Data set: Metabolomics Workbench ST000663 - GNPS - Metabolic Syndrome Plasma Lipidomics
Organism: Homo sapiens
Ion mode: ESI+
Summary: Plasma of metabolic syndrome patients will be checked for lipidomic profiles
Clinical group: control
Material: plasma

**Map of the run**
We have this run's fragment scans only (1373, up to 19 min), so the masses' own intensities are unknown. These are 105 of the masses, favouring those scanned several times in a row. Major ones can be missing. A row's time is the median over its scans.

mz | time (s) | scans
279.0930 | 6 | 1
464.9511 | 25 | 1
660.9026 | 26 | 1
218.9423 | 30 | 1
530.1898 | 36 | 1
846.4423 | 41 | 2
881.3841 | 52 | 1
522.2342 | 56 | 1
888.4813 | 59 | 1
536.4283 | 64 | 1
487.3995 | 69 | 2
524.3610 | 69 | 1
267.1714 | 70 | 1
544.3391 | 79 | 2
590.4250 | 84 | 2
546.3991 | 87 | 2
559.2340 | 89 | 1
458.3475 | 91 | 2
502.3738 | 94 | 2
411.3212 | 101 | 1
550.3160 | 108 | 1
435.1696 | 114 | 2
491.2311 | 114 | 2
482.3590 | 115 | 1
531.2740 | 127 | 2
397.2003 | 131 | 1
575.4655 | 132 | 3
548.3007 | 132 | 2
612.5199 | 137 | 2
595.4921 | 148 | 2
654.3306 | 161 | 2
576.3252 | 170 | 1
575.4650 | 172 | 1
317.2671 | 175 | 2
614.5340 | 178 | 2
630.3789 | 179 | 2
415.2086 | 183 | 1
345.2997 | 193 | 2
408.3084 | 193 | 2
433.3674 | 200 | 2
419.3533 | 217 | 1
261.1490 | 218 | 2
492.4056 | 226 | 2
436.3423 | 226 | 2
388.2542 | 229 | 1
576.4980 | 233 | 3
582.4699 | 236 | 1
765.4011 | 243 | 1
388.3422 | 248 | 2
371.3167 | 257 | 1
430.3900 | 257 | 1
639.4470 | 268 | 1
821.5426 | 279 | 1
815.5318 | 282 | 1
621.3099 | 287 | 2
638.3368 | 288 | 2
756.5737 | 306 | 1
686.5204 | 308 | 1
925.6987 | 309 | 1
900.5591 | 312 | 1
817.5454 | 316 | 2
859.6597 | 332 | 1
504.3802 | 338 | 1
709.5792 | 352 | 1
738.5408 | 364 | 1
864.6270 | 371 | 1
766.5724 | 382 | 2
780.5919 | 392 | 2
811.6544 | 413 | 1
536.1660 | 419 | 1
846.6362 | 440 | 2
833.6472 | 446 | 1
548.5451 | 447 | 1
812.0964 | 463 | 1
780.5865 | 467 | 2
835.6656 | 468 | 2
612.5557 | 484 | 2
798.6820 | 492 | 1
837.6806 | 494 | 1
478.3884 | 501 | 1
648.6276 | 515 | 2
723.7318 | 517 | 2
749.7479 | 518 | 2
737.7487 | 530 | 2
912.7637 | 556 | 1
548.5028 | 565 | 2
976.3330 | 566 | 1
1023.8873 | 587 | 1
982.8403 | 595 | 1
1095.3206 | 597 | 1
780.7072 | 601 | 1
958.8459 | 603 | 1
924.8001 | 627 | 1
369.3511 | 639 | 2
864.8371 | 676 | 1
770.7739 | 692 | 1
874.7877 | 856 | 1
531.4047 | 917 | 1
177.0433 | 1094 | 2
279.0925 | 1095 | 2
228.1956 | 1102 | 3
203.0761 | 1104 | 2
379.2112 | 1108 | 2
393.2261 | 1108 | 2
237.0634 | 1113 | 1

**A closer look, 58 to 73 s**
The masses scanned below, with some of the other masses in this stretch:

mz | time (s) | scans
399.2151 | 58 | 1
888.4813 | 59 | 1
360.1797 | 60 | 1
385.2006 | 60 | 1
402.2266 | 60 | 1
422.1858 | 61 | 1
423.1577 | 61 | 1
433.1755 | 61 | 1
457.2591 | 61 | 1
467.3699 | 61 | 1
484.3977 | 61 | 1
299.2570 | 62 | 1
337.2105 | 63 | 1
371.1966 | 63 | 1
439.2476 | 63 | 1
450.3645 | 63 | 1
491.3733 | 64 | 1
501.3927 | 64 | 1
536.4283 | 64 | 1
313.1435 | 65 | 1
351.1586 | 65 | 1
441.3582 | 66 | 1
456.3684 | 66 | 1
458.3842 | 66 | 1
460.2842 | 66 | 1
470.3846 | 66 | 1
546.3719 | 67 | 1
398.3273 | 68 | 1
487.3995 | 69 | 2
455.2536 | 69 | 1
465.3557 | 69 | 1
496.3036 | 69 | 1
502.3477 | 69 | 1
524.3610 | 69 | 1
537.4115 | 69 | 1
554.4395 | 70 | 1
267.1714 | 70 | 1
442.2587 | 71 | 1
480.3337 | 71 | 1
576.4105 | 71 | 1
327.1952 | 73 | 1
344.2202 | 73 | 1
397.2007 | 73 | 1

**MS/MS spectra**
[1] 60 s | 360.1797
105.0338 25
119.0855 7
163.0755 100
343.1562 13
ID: Tentatively Di(propylene glycol) dibenzoate, CC(COCC(C)OC(=O)c1ccccc1)OC(=O)c1ccccc1 or a related isomer (C20H22O5, [M+NH4]+).
Ranked candidates for C20H22O5 [M+NH4]+: Di(propylene glycol) dibenzoate, CC(COCC(C)OC(=O)c1ccccc1)OC(=O)c1ccccc1 (0.40) | 3-(3-benzoyloxypropoxy)propyl benzoate, O=C(OCCCOCCCOC(=O)c1ccccc1)c1ccccc1 (0.08) | 2-(2-benzoyloxypropoxy)propyl benzoate, CC(COC(=O)c1ccccc1)OCC(C)OC(=O)c1ccccc1 (0.04) | 2-(1-benzoyloxypropan-2-yloxy)propyl benzoate, CC(COC(=O)c1ccccc1)OC(C)COC(=O)c1ccccc1 (0.03) | other (0.45)
Peaks: 105.0338: C7H5O+ | 119.0855: C9H11+ | 163.0755: C10H11O2+ | 343.1562: C20H23O5+ loss of NH3

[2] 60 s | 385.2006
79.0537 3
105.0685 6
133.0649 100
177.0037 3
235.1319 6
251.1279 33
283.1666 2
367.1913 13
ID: C23H29O5+; most likely C23H28O5 as [M+H]+. No structure assigned.
Peaks: 133.0649: C9H9O+ | 235.1319: C14H19O3+ | 251.1279: C14H19O4+ | 367.1913: C23H27O4+ loss of H2O

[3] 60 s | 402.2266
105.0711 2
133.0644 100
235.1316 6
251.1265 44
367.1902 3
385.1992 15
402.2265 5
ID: Comes out with scan 2, and together they fit one molecule, C23H28O5, as [M+H]+ there and [M+NH4]+ here. That would make the ion C23H32NO5+.
Peaks: 133.0644: C9H9O+ | 385.1992: C23H29O5+ loss of NH3 | 402.2265: C23H32NO5+ precursor

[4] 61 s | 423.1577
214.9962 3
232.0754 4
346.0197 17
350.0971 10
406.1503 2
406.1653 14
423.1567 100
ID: Elutes with scan 2, and together they fit one molecule, C23H28O5, as [M+H]+ there and [M+K]+ here. The ion is then C23H28KO5+.

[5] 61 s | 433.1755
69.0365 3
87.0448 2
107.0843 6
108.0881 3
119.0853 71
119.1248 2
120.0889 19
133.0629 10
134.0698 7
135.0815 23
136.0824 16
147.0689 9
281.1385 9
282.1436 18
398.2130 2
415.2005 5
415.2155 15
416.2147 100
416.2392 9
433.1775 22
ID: Fragments with one fitting formula: 135.0815 C9H11O+, 119.0853 C9H11+.

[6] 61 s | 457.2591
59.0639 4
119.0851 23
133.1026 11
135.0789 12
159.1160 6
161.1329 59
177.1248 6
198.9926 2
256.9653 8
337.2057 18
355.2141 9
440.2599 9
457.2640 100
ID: Fragments with one fitting formula: 161.1329 C12H17+, 119.0851 C9H11+.

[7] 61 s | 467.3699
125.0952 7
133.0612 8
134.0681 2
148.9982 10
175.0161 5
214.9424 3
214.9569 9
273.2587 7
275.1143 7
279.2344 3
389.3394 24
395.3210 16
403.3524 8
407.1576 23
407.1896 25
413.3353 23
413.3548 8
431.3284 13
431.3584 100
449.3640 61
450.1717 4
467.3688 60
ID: Best ion formula, uncertain: C28H51O5+. A better scan would help confirm this.

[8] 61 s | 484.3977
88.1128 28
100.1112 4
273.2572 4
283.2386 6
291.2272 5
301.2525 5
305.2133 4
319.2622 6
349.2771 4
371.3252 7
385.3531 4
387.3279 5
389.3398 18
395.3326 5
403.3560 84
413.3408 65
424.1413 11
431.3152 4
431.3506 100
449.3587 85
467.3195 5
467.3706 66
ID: Best ion formula, uncertain: C28H54NO5+.
Peaks: 387.3279: C26H43O2+ | 389.3398: C26H45O2+ | 395.3326: C28H43O+ | 403.3560: C27H47O2+ | 413.3408: C28H45O2+ | 431.3506: C28H47O3+ loss of 2 H2O + NH3

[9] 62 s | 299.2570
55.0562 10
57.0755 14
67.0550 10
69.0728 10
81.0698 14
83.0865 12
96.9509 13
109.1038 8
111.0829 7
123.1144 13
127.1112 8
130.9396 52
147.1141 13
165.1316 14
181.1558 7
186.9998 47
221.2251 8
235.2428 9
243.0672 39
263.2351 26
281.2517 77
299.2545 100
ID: Precursor loses 2 H2O to 263.2351, CH2O2 + H2O to 235.2428. Fragments with one fitting formula: 83.0865 C6H11+, 81.0698 C6H9+, 67.0550 C5H7+.

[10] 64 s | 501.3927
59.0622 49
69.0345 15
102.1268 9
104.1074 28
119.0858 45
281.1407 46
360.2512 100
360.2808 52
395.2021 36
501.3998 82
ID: Fragments with one fitting formula: 119.0858 C9H11+, 104.1074 C5H14NO+, 69.0345 C4H5O+. Possible markers: 104.1074 (choline).

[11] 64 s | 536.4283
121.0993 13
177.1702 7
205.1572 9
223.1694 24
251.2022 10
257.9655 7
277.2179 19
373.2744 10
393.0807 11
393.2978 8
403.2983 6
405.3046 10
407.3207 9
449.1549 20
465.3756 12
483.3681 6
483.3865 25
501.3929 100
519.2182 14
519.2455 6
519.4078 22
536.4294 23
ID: Best ion formula, uncertain: C32H58NO5+. A better scan would help confirm this.
Peaks: 223.1694: C14H23O2+ | 251.2022: C16H27O2+ | 277.2179: C18H29O2+ | 465.3756: C32H49O2+ | 483.3865: C32H51O3+ loss of 2 H2O + NH3 | 501.3929: C32H53O4+ loss of H2O + NH3 | 519.4078: C32H55O5+ loss of NH3 | 536.4294: C32H58NO5+ precursor

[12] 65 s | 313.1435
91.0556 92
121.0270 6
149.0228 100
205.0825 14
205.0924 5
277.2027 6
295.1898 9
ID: Ion formula C19H21O4+; adduct and structure open. A better scan would help confirm this.

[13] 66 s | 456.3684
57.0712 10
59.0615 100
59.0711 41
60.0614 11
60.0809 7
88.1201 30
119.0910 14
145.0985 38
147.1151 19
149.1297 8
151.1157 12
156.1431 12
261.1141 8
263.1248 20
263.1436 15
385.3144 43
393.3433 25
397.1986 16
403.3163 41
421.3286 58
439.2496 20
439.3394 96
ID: Fragments with one fitting formula: 60.0809 C3H10N+, 59.0615 C2H7N2+.

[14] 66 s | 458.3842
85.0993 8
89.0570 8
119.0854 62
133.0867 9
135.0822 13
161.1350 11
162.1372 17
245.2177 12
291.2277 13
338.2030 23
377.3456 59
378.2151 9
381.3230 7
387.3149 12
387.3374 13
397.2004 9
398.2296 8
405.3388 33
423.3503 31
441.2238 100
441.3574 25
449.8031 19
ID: Best ion formula, uncertain: C26H52NO5+. This spectrum alone may not be enough to confirm it.

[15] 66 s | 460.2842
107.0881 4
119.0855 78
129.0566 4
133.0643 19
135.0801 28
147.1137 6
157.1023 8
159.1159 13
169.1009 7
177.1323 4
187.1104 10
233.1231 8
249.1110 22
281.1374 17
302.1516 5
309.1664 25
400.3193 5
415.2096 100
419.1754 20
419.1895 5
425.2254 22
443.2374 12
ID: Fragments with one fitting formula: 169.1009 C13H13+, 157.1023 C12H13+, 119.0855 C9H11+.

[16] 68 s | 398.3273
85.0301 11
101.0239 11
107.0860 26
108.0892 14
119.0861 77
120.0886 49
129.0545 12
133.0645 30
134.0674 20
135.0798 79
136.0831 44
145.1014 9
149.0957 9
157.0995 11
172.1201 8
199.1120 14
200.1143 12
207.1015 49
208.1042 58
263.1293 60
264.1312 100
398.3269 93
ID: Best ion formula, uncertain: C23H44NO4+.

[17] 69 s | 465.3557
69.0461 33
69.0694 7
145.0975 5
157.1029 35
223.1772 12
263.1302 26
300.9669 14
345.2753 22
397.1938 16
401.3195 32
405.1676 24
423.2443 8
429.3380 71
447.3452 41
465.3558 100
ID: Precursor loses H2O to 447.3452. Fragments with one fitting formula: 69.0694 C5H9+.

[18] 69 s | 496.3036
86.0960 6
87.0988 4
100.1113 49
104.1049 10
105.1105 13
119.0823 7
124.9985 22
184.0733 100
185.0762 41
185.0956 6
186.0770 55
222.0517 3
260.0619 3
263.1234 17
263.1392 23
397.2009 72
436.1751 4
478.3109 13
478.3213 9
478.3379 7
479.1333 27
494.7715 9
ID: Fragments with one fitting formula: 100.1113 C6H14N+, 86.0960 C5H12N+.

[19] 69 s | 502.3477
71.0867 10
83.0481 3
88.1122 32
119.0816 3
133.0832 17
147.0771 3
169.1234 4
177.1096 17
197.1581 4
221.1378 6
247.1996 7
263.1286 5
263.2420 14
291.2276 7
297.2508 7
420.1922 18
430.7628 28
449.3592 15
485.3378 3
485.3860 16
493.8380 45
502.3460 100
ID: Fragments with one fitting formula: 169.1234 C10H17O2+, 119.0816 C4H11N2O2+, 88.1122 C5H14N+.

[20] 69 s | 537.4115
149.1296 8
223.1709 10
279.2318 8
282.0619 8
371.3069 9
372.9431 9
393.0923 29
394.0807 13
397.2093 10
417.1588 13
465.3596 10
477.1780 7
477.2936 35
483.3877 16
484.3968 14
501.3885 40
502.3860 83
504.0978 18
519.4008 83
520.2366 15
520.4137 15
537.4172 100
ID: Best ion formula, uncertain: C30H58NaO6+.

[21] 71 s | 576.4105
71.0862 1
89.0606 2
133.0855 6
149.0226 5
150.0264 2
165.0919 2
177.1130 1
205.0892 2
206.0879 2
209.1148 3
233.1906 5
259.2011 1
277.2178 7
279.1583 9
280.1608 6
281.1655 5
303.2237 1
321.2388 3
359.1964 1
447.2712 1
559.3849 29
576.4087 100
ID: C30H58NO9+; most likely C30H54O9 as [M+NH4]+. No structure assigned. Likely class: Benzene and substituted derivatives.
Ranked candidates for C30H54O9 [M+NH4]+: Anapoe-X-114, CC(C)(C)CC(C)(C)c1ccc(OCCOCCOCCOCCOCCOCCOCCOCCO)cc1 (0.48) | CCCCCCCCc1ccc(OCCOCCOCCOCCOCCOCCOCCOCCO)cc1 (0.18) | other (0.34)
Peaks: 71.0862: C5H11+ | 89.0606: C4H9O2+ | 133.0855: C6H13O3+ | 149.0226: C8H5O3+ | 165.0919: C10H13O2+ | 233.1906: C16H25O+ | 277.2178: C18H29O2+ | 279.1583: C16H23O4+ | 559.3849: C30H55O9+ loss of NH3 | 576.4087: C30H58NO9+ precursor

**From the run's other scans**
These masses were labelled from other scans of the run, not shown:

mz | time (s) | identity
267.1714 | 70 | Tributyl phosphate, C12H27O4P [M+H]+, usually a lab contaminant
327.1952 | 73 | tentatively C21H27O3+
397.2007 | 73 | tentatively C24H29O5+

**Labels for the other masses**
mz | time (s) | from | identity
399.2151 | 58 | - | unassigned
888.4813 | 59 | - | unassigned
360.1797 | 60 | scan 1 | tentatively Di(propylene glycol) dibenzoate or an isomer, C20H22O5 [M+NH4]+, usually a lab contaminant
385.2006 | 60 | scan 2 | probably C23H28O5 [M+H]+
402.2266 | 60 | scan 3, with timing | probably [M+NH4]+ of the molecule that gives 385.2006 (C23H28O5)
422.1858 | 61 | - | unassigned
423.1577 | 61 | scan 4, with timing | probably [M+K]+ of the molecule that gives 385.2006 (C23H28O5)
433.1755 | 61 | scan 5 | unassigned
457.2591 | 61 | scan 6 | unassigned
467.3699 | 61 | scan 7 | tentatively C28H51O5+
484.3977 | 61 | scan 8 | tentatively C28H54NO5+
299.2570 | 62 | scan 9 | unassigned
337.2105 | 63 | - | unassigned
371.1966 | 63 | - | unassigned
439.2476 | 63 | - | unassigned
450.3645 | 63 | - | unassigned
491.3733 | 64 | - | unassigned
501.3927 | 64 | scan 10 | unassigned
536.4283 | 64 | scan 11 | tentatively C32H58NO5+
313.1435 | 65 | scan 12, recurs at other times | probably C19H21O4+ (perhaps background, or a peak's tail)
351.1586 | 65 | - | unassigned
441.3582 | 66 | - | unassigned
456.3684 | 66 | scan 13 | unassigned
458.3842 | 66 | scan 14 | tentatively C26H52NO5+
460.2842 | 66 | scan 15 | unassigned
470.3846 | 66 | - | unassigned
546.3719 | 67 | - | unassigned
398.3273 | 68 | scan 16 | tentatively C23H44NO4+
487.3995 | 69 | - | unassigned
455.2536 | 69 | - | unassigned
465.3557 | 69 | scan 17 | unassigned
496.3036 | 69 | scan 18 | unassigned
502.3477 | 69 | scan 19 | unassigned
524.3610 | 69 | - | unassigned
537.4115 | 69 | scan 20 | tentatively C30H58NaO6+
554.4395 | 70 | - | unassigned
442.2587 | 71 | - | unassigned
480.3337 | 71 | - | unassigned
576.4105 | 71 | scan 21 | probably C30H54O9 [M+NH4]+
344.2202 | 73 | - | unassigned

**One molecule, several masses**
- At 60 s, 3 masses probably come from one molecule, C23H28O5: 385.2006 [M+H]+, 402.2266 [M+NH4]+ and 423.1577 [M+K]+.